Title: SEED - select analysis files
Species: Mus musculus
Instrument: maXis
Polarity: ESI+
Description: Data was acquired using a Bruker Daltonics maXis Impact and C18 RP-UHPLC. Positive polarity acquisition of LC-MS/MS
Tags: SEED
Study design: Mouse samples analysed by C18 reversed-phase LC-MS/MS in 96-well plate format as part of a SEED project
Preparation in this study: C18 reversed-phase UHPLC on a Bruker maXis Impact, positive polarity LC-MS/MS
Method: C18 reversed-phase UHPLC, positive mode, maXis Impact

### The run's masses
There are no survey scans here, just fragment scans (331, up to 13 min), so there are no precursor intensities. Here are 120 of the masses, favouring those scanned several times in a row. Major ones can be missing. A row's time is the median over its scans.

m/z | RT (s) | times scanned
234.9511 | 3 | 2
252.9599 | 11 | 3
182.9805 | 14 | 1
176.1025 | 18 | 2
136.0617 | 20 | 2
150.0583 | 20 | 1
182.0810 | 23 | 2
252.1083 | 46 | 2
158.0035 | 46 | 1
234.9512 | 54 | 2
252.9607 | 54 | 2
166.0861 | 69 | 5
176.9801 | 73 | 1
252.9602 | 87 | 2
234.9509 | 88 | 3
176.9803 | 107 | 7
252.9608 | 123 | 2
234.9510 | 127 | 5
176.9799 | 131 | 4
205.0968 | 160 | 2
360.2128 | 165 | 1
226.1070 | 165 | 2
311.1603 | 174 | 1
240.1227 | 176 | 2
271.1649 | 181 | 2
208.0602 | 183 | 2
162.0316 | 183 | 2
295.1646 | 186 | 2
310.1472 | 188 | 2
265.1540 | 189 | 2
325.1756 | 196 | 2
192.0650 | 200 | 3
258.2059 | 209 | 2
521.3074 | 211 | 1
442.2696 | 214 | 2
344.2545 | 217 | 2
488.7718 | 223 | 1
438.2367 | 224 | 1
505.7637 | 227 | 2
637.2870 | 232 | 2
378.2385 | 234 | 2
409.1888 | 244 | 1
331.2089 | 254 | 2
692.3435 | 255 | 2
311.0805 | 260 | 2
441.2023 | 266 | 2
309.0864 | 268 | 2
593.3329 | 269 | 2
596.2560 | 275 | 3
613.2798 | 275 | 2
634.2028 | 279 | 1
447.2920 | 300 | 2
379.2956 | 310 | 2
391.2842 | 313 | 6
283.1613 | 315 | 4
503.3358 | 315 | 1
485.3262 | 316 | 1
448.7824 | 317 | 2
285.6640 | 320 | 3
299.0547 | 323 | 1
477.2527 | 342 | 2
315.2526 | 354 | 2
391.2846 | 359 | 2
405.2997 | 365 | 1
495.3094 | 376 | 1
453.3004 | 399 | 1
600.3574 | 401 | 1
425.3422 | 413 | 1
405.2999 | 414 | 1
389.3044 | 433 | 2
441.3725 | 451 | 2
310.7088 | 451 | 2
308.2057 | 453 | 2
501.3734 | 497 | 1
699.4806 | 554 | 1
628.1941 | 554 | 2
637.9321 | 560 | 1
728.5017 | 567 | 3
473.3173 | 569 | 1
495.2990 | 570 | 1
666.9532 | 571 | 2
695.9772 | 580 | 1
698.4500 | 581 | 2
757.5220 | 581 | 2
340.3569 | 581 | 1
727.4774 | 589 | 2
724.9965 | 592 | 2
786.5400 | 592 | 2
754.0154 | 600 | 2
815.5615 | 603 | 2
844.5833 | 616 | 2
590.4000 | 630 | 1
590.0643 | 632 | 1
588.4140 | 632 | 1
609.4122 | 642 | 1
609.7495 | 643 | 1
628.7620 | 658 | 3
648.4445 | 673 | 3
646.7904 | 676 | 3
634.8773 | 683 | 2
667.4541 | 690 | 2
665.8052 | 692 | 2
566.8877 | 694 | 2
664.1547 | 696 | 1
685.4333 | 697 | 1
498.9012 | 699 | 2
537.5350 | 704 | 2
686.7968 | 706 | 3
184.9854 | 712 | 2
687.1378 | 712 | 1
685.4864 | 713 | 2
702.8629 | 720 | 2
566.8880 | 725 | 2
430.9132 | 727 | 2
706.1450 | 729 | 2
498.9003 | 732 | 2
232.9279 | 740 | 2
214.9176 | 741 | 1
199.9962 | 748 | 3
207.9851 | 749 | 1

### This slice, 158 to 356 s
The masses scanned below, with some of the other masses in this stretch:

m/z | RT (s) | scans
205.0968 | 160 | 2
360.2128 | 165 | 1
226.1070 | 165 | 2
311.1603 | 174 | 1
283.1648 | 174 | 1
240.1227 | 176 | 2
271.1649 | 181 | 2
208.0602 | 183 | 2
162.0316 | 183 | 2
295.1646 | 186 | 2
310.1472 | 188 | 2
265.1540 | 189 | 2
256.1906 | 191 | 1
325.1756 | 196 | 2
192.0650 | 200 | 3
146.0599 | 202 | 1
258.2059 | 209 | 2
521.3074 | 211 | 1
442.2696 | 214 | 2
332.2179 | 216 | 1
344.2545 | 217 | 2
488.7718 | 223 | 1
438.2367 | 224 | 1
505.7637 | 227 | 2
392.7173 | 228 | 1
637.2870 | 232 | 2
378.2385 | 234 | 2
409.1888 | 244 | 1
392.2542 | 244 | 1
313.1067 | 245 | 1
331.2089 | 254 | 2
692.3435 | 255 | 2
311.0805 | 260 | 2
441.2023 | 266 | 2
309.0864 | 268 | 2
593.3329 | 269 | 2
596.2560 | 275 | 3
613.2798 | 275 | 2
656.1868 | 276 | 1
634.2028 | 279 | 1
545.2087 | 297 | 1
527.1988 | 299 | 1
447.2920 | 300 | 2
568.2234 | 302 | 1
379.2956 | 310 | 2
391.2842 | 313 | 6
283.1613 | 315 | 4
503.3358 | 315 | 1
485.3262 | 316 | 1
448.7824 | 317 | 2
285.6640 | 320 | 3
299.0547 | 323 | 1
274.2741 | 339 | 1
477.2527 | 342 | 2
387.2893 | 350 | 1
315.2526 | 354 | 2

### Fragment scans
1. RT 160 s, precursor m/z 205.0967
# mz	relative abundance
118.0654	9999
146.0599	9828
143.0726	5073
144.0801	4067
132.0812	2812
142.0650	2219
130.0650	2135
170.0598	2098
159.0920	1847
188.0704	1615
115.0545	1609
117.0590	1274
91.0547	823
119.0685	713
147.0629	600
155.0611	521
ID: C11H12N2O2, seen as [M+H]+. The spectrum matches Tryptophan, NC(Cc1c[nH]c2ccccc12)C(=O)O (MSI level 2).
Annotated peaks: 91.0547 = C7H7+; 115.0545 = C9H7+; 118.0654 = C8H8N+; 130.0650 = C9H8N+ indolylmethyl (quinolinium); 132.0812 = C9H10N+; 142.0650 = C10H8N+; 143.0726 = C10H9N+•; 144.0801 = C10H10N+; 146.0599 = C9H8NO+; 159.0920 = C10H11N2+ tryptophan immonium; 170.0598 = C11H8NO+; 188.0704 = C11H10NO2+

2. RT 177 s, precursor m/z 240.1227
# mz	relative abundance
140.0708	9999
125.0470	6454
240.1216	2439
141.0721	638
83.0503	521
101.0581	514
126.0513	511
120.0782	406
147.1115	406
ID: Ion C12H18NO4+, likely [M+H]+ of C12H17NO4; structure open. Estimated probability 0.96.
Annotated peaks: 125.0470 = C6H7NO2+•; 140.0708 = C7H10NO2+; 240.1216 = C12H18NO4+ precursor

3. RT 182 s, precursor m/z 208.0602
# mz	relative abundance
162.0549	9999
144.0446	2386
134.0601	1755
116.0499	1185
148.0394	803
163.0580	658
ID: Ion C10H10NO4+, likely [M+H]+ of C10H9NO4; structure open. Estimated probability 1.00.
Ranked candidates for C10H9NO4 [M+H]+: 14% 2-(7-hydroxy-2-oxo-1,3-dihydroindol-3-yl)acetic acid, O=C(O)CC1C(=O)Nc2c(O)cccc21; 5% 2-(6-hydroxy-2-oxo-1,3-dihydroindol-3-yl)acetic acid, O=C(O)CC1C(=O)Nc2cc(O)ccc21; 3% 2-(5-hydroxy-2-oxo-1,3-dihydroindol-3-yl)acetic acid, O=C(O)CC1C(=O)Nc2ccc(O)cc21 (in silico); 78% not listed
Annotated peaks: 116.0499 = C8H6N+; 134.0601 = C8H8NO+; 144.0446 = C9H6NO+; 148.0394 = C8H6NO2+; 162.0549 = C9H8NO2+

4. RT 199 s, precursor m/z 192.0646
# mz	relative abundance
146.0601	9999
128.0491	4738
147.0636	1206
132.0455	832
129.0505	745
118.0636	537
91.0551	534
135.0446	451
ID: [M+H]+ of (2-oxo-2,3-dihydro-1H-indol-3-yl)acetic acid (C10H9NO3); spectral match. O=C(O)CC1C(O)=Nc2ccccc21 The spectrum does not separate it from 2-oxo-1,2,3,4-tetrahydroquinoline-4-carboxylic acid (O=C1CC(C(=O)O)c2ccccc2N1).
Annotated peaks: 91.0551 = C7H7+; 128.0491 = C9H6N+; 146.0601 = C9H8NO+

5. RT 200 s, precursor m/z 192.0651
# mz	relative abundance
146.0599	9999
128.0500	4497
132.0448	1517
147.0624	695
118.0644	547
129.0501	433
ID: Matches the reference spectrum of (2-oxo-2,3-dihydro-1H-indol-3-yl)acetic acid. Formula C10H9NO3, ion [M+H]+, structure O=C(O)CC1C(O)=Nc2ccccc21. Ambiguous: 2-oxo-1,2,3,4-tetrahydroquinoline-4-carboxylic acid (O=C1CC(C(=O)O)c2ccccc2N1) fits too.
Annotated peaks: 118.0644 = C8H8N+; 128.0500 = C9H6N+; 132.0448 = C8H6NO+; 146.0599 = C9H8NO+

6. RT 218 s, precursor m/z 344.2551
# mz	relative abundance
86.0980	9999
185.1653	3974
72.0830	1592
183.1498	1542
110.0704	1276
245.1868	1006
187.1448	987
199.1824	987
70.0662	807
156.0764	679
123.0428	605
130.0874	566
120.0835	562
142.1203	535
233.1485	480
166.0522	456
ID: Best ion formula, uncertain: C17H34N3O4+. This scan alone may not settle the call. Much of the strong signal is not assigned to this ion.

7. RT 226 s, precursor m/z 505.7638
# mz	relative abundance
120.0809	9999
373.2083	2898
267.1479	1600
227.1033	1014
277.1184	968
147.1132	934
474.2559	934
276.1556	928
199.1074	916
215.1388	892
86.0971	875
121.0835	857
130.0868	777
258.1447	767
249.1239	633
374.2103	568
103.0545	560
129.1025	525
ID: By mass alone: 147.1132 C6H15N2O2+, 129.1025 C6H13N2O+, 120.0809 C8H10N+, 103.0545 C8H7+. No confident formula. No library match.

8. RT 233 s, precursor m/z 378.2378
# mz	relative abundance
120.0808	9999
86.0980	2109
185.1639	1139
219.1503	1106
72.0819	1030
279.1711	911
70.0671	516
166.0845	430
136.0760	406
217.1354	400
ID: Ion C20H32N3O4+, likely [M+H]+ of C20H31N3O4; structure open. This scan alone may not settle the call. Estimated probability 0.89.
Ranked candidates for C20H31N3O4 [M+H]+: 4% Phe-Val-Ile, CCC(C)C(NC(=O)C(NC(=O)C(N)Cc1ccccc1)C(C)C)C(=O)O; 4% Phe-Leu-Val, CC(C)CC(NC(=O)C(N)Cc1ccccc1)C(=O)NC(C(=O)O)C(C)C; 3% Phe-Ile-Val, CCC(C)C(NC(=O)C(N)Cc1ccccc1)C(=O)NC(C(=O)O)C(C)C; 89% not listed
Annotated peaks: 120.0808 = C8H10N+; 136.0760 = C8H10NO+; 185.1639 = C10H21N2O+; 279.1711 = C15H23N2O3+

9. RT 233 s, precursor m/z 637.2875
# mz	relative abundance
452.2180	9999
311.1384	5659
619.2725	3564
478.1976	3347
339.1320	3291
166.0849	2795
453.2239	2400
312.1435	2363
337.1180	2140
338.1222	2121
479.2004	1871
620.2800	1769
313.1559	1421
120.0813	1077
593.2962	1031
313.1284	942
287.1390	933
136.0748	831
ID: Ion C33H41N4O9+, likely [M+H]+ of C33H40N4O9; structure open. Estimated probability 0.92.
Ranked candidates for C33H40N4O9 [M+H]+: 6% CC1=C(CCC(=O)O)C(=Cc2[nH]c(CC3NC(=O)C(C(O)CO)=C3C)c(C)c2CCC(=O)O)N=C1C=C1NC(=O)C(C)=C1CCO (in silico); 4% Cc1c(C=O)[nH]c(Cc2[nH]c3c(c2C)C(=O)C(C(=O)O)C3c2[nH]c(CC3NC(=O)C(CO)C3C)c(C)c2CCC(=O)O)c1CCO (in silico); 90% not listed
Annotated peaks: 120.0813 = C8H10N+; 136.0748 = C8H10NO+; 166.0849 = C7H10N4O+•; 287.1390 = C16H19N2O3+; 311.1384 = C18H19N2O3+; 337.1180 = C19H17N2O4+; 339.1320 = C16H21NO7+•; 452.2180 = C25H30N3O5+; 478.1976 = C26H28N3O6+; 593.2962 = C32H41N4O7+

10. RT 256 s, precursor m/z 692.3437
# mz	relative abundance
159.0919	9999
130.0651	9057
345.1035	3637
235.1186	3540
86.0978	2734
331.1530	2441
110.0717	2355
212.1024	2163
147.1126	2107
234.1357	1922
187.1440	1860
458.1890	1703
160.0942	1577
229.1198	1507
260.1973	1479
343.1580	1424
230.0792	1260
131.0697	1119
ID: By mass alone: 159.0919 C10H11N2+, 147.1126 C6H15N2O2+, 130.0651 C9H8N+. No confident formula. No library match.

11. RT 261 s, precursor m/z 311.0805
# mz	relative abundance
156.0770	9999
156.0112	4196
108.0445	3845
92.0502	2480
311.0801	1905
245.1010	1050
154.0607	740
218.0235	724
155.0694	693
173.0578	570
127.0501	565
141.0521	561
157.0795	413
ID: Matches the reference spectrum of Sulfadimethoxine. Formula C12H14N4O4S, ion [M+H]+, structure Nc1ccc(S(=O)(=O)Nc2cc(OC)nc(OC)n2)cc1. Alternative with the same formula: Sulfadoxine (COc1ncnc(NS(=O)(=O)c2ccc(N)cc2)c1OC).
Annotated peaks: 92.0502 = C6H6N+; 108.0445 = C6H6NO+; 127.0501 = C5H7N2O2+; 154.0607 = C6H8N3O2+; 155.0694 = C8H11O3+; 156.0112 = C6H6NO2S+; 156.0770 = C6H10N3O2+; 218.0235 = C6H8N3O4S+; 311.0801 = C12H15N4O4S+ precursor

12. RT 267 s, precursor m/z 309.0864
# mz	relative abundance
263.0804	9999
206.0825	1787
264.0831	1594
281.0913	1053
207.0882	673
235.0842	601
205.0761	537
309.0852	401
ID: Ion formula C17H13N2O4+; adduct and structure open.

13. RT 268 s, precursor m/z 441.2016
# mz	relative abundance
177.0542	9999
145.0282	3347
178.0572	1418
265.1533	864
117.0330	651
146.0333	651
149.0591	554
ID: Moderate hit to Diferuloyl putrescine, COc1cc(C=CC(=O)NCCCCNC(=O)C=Cc2ccc(O)c(OC)c2)ccc1O; C24H28N2O6 as [M+H]+. The formula is firmer than the structure.
Annotated peaks: 117.0330 = C8H5O+; 145.0282 = C9H5O2+; 149.0591 = C9H9O2+; 177.0542 = C10H9O3+

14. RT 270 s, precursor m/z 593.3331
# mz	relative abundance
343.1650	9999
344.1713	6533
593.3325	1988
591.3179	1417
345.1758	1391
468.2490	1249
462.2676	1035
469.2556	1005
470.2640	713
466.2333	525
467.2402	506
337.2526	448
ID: Ion C33H45N4O6+, likely [M+H]+ of C33H44N4O6; structure open. Estimated probability 0.87. Class: Tetrapyrroles and derivatives.
Ranked candidates for C33H44N4O6 [M+H]+: 12% CCC1=C(C)C(=O)NC1CC1=NC(=Cc2[nH]c(CC3NC(=O)C(CC)C3C)c(C)c2CCC(=O)O)C(CCC(=O)O)=C1C (in silico); 4% CCC=C(C)C(Cc1[nH]c(C=C2N=C(CC3NC(=O)C(C)=C3CC)C(C)=C2CCC(=O)O)c(CCC(=O)O)c1C)NC=O; 84% not listed
Annotated peaks: 337.2526 = C24H33O+; 343.1650 = C19H23N2O4+; 462.2676 = C32H34N2O+•; 466.2333 = C26H32N3O5+; 468.2490 = C26H34N3O5+; 469.2556 = C26H35N3O5+•; 470.2640 = C26H36N3O5+; 593.3325 = C33H45N4O6+ precursor

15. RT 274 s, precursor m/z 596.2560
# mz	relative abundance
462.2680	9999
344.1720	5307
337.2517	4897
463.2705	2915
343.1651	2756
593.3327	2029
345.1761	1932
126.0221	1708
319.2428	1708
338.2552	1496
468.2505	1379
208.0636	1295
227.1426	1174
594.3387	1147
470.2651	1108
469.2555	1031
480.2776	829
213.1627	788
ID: [M+H]+ of C26H45NO10S2; a weak lead is 3-Sulfocholyltaurine, CC(CCC(=O)NCCS(=O)(=O)O)C1CCC2C3C(O)CC4CC(OS(=O)(=O)O)CCC4(C)C3CC(O)C12C or something close to it. Estimated probability 0.52.
Ranked candidates for C26H45NO10S2 [M+H]+: 42% 3-Sulfocholyltaurine, CC(CCC(=O)NCCS(=O)(=O)O)C1CCC2C3C(O)CC4CC(OS(=O)(=O)O)CCC4(C)C3CC(O)C12C; 6% CC(CCC(=O)NCCS(=O)(=O)O)C1CCC2C3C(OS(=O)(=O)O)CC4CC(O)CCC4(C)C3CC(O)C12C; 52% not listed
Annotated peaks: 126.0221 = C2H8NO3S+; 208.0636 = C7H14NO4S+; 227.1426 = C16H19O+; 319.2428 = C24H31+; 337.2517 = C24H33O+; 344.1720 = C17H30NO2S2+; 462.2680 = C22H40NO9+

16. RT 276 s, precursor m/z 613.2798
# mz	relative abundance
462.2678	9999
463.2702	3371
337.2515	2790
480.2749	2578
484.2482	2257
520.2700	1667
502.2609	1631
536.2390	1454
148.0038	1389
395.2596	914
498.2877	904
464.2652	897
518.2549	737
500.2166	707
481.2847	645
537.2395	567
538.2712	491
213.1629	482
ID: Best ion formula, uncertain: C26H49N2O10S2+. Estimated probability 0.71.
Ranked candidates for C26H45NO10S2 [M+NH4]+: 42% 3-Sulfocholyltaurine, CC(CCC(=O)NCCS(=O)(=O)O)C1CCC2C3C(O)CC4CC(OS(=O)(=O)O)CCC4(C)C3CC(O)C12C; 6% CC(CCC(=O)NCCS(=O)(=O)O)C1CCC2C3C(OS(=O)(=O)O)CC4CC(O)CCC4(C)C3CC(O)C12C; 52% not listed
Annotated peaks: 213.1629 = C16H21+; 464.2652 = C25H38NO7+; 484.2482 = C25H40O7S+•; 520.2700 = C25H44O9S+•; 536.2390 = C23H40N2O10S+•

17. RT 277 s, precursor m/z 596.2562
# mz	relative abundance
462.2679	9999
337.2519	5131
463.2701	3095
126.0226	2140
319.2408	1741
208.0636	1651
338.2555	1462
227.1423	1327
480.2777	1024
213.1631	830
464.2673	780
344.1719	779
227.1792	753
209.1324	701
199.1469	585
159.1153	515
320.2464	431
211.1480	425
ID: [M+H]+ of C26H45NO10S2; a weak lead is 3-Sulfocholyltaurine, CC(CCC(=O)NCCS(=O)(=O)O)C1CCC2C3C(O)CC4CC(OS(=O)(=O)O)CCC4(C)C3CC(O)C12C or something close to it. Estimated probability 0.53. Class: Steroids and steroid derivatives.
Ranked candidates for C26H45NO10S2 [M+H]+: 40% 3-Sulfocholyltaurine, CC(CCC(=O)NCCS(=O)(=O)O)C1CCC2C3C(O)CC4CC(OS(=O)(=O)O)CCC4(C)C3CC(O)C12C; 13% CC(CCC(=O)NCCS(=O)(=O)O)C1CCC2C3C(OS(=O)(=O)O)CC4CC(O)CCC4(C)C3CC(O)C12C; 6% CC(CCC(=O)NCCS(=O)(=O)O)C1CCC2C3C(OS(=O)(=O)O)C(O)C4CC(O)CCC4(C)C3CCC12C; 41% not listed
Annotated peaks: 126.0226 = C2H8NO3S+; 208.0636 = C7H14NO4S+; 209.1324 = C16H17+; 211.1480 = C16H19+; 213.1631 = C16H21+; 227.1423 = C16H19O+; 227.1792 = C17H23+; 319.2408 = C24H31+; 337.2519 = C24H33O+; 344.1719 = C17H30NO2S2+; 462.2679 = C22H40NO9+; 464.2673 = C22H42NO7S+

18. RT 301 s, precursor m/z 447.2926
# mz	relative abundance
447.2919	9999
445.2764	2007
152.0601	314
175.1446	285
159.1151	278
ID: Best ion formula, uncertain: C21H44NaO8+.

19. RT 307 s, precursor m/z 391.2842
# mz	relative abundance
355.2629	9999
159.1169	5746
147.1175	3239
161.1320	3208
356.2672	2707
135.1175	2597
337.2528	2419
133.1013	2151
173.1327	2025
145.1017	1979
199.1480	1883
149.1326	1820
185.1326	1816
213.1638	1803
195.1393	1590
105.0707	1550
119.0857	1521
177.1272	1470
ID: Ion C24H39O4+, likely [M+H]+ of C24H38O4; structure open. Estimated probability 0.81.
Ranked candidates: 16% CC(CCC(=O)O)C1CCC2C3CC(=O)C4CC(O)CCC4(C)C3CCC12C as [M+H]+; 6% 3beta,7beta-Dihydroxychol-5-en-24-oic Acid, CC(CCC(=O)O)C1CCC2C3C(O)C=C4CC(O)CCC4(C)C3CCC12C as [M+H]+; 4% Muricholic acid, CC(CCC(=O)O)C1CCC2C3C(O)C(O)C4CC(O)CCC4(C)C3CCC12C as [M+H-H2O]+; 4% 12alpha-hydroxy-3-oxo-5beta-cholan-24-oate, CC(CCC(=O)O)C1CCC2C3CCC4CC(=O)CCC4(C)C3CC(O)C12C as [M+H]+; 70% not listed
Annotated peaks: 105.0707 = C8H9+; 119.0857 = C9H11+; 133.1013 = C10H13+; 135.1175 = C10H15+; 145.1017 = C11H13+; 147.1175 = C11H15+; 149.1326 = C11H17+; 159.1169 = C12H15+; 161.1320 = C12H17+; 173.1327 = C13H17+; 177.1272 = C12H17O+; 185.1326 = C14H17+; 199.1480 = C15H19+; 213.1638 = C16H21+; 337.2528 = C24H33O+; 355.2629 = C24H35O2+

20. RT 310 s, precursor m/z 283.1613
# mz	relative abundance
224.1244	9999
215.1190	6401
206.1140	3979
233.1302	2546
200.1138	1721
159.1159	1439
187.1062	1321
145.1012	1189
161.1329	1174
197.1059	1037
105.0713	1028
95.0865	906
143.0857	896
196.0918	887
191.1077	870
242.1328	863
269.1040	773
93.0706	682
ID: No confident formula. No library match.

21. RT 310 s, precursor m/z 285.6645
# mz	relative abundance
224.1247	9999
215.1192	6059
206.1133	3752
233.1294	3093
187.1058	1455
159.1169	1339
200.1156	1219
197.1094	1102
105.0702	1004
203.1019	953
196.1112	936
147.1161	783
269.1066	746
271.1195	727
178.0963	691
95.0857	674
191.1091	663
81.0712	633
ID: No confident formula. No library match.

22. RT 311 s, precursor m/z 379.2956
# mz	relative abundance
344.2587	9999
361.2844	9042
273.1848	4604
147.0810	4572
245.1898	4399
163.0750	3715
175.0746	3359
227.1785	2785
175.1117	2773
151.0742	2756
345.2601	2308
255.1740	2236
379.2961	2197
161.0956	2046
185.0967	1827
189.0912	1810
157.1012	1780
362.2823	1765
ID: Ion C22H39N2O3+, likely [M+H]+ of C22H38N2O3; structure open. Estimated probability 0.77.
Annotated peaks: 147.0810 = C10H11O+; 157.1012 = C12H13+; 161.0956 = C11H13O+; 163.0750 = C10H11O2+; 175.0746 = C11H11O2+; 175.1117 = C12H15O+; 185.0967 = C13H13O+; 189.0912 = C12H13O2+; 245.1898 = C17H25O+; 344.2587 = C22H34NO2+; 361.2844 = C22H37N2O2+; 379.2961 = C22H39N2O3+ precursor

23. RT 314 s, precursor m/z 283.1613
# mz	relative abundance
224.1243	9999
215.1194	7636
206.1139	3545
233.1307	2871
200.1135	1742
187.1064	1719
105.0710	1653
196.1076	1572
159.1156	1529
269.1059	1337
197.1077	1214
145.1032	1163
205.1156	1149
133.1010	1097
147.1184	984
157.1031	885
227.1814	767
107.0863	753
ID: Losses from the precursor: C6H6 to 205.1156. No confident formula. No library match.

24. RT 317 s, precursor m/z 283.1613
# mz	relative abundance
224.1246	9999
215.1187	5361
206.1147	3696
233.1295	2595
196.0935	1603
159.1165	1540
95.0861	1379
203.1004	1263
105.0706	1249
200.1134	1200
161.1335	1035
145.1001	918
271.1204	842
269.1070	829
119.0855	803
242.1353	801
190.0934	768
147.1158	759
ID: No confident formula. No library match.

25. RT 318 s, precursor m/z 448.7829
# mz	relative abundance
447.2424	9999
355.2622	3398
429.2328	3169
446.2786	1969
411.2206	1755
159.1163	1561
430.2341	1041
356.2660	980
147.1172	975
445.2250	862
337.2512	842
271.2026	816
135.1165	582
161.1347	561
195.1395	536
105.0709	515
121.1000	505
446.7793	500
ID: By mass alone: 159.1163 C12H15+, 147.1172 C11H15+, 135.1165 C10H15+. No confident formula. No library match.

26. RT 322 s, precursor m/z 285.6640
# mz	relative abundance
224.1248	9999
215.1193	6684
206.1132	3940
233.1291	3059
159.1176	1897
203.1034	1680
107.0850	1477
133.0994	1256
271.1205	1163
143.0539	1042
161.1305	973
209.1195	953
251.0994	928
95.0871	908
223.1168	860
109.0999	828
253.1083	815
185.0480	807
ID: No confident formula. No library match.

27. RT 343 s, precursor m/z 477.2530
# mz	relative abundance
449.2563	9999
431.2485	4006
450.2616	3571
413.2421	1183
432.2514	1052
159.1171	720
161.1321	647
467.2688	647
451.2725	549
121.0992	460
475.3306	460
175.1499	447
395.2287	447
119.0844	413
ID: Losses from the precursor: CH2O2 to 431.2485. By mass alone: 161.1321 C12H17+, 159.1171 C12H15+. No confident formula. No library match.

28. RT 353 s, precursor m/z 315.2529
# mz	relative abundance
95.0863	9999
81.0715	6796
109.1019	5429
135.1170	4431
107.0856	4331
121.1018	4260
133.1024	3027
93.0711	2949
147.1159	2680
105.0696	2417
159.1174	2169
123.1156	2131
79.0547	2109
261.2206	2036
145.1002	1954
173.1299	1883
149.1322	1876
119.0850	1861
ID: Ion C18H35O4+, likely [M+H]+ of C18H34O4; structure open. Estimated probability 0.89.
Ranked candidates for C18H34O4 [M+H]+: 11% 18-hydroxy-(9,10)-epoxy-octadecanoate, O=C(O)CCCCCCCC1OC1CCCCCCCCO; 89% not listed
Annotated peaks: 79.0547 = C6H7+; 95.0863 = C7H11+; 105.0696 = C8H9+; 107.0856 = C8H11+; 109.1019 = C8H13+; 119.0850 = C9H11+; 121.1018 = C9H13+; 135.1170 = C10H15+; 145.1002 = C11H13+; 147.1159 = C11H15+; 149.1322 = C11H17+; 159.1174 = C12H15+; 261.2206 = C18H29O+

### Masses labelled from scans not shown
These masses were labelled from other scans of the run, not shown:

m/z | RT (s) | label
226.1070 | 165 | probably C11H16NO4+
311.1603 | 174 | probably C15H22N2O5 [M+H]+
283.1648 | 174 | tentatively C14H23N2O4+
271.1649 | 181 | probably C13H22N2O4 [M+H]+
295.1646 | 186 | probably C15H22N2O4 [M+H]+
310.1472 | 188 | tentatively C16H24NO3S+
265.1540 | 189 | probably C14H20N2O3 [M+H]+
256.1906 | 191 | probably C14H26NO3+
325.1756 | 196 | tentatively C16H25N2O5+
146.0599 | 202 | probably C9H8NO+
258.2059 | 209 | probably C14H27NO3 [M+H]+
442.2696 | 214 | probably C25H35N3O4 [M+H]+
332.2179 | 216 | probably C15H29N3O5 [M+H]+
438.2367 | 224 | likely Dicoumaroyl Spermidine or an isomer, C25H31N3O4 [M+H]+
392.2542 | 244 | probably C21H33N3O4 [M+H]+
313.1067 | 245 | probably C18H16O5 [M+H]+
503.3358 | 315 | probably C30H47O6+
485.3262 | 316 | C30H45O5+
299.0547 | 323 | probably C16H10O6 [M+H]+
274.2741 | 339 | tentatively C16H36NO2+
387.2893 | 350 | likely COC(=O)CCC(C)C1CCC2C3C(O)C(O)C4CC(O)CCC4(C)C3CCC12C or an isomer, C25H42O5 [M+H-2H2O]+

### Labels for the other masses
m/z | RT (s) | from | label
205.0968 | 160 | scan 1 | putatively Tryptophan, C11H12N2O2 [M+H]+
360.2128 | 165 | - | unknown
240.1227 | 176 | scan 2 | probably C12H17NO4 [M+H]+
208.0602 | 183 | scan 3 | probably C10H9NO4 [M+H]+
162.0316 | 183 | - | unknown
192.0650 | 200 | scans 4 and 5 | putatively (2-oxo-2,3-dihydro-1H-indol-3-yl)acetic acid or an isomer, C10H9NO3 [M+H]+
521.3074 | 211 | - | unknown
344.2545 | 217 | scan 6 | tentatively C17H34N3O4+ (the spectrum may be mixed)
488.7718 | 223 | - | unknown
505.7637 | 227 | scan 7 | unknown
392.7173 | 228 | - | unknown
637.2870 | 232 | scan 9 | probably C33H40N4O9 [M+H]+
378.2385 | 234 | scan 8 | probably C20H31N3O4 [M+H]+
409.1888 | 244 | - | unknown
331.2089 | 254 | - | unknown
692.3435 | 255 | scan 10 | unknown
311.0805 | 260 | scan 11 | putatively Sulfadimethoxine or an isomer, C12H14N4O4S [M+H]+, often an added standard
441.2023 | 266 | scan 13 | tentatively Diferuloyl putrescine or an isomer, C24H28N2O6 [M+H]+
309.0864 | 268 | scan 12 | probably C17H13N2O4+
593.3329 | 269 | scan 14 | probably C33H44N4O6 [M+H]+
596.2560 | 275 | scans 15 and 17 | tentatively 3-Sulfocholyltaurine or an isomer, C26H45NO10S2 [M+H]+
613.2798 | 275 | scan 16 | tentatively C26H49N2O10S2+
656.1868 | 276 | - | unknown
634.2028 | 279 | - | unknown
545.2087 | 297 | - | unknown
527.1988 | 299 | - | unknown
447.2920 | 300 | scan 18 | tentatively C21H44NaO8+
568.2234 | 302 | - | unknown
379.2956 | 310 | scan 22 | probably C22H38N2O3 [M+H]+
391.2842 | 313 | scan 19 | probably C24H38O4 [M+H]+
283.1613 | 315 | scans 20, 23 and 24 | unknown
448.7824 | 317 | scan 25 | unknown
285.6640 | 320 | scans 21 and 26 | unknown
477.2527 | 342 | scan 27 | unknown
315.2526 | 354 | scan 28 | probably C18H34O4 [M+H]+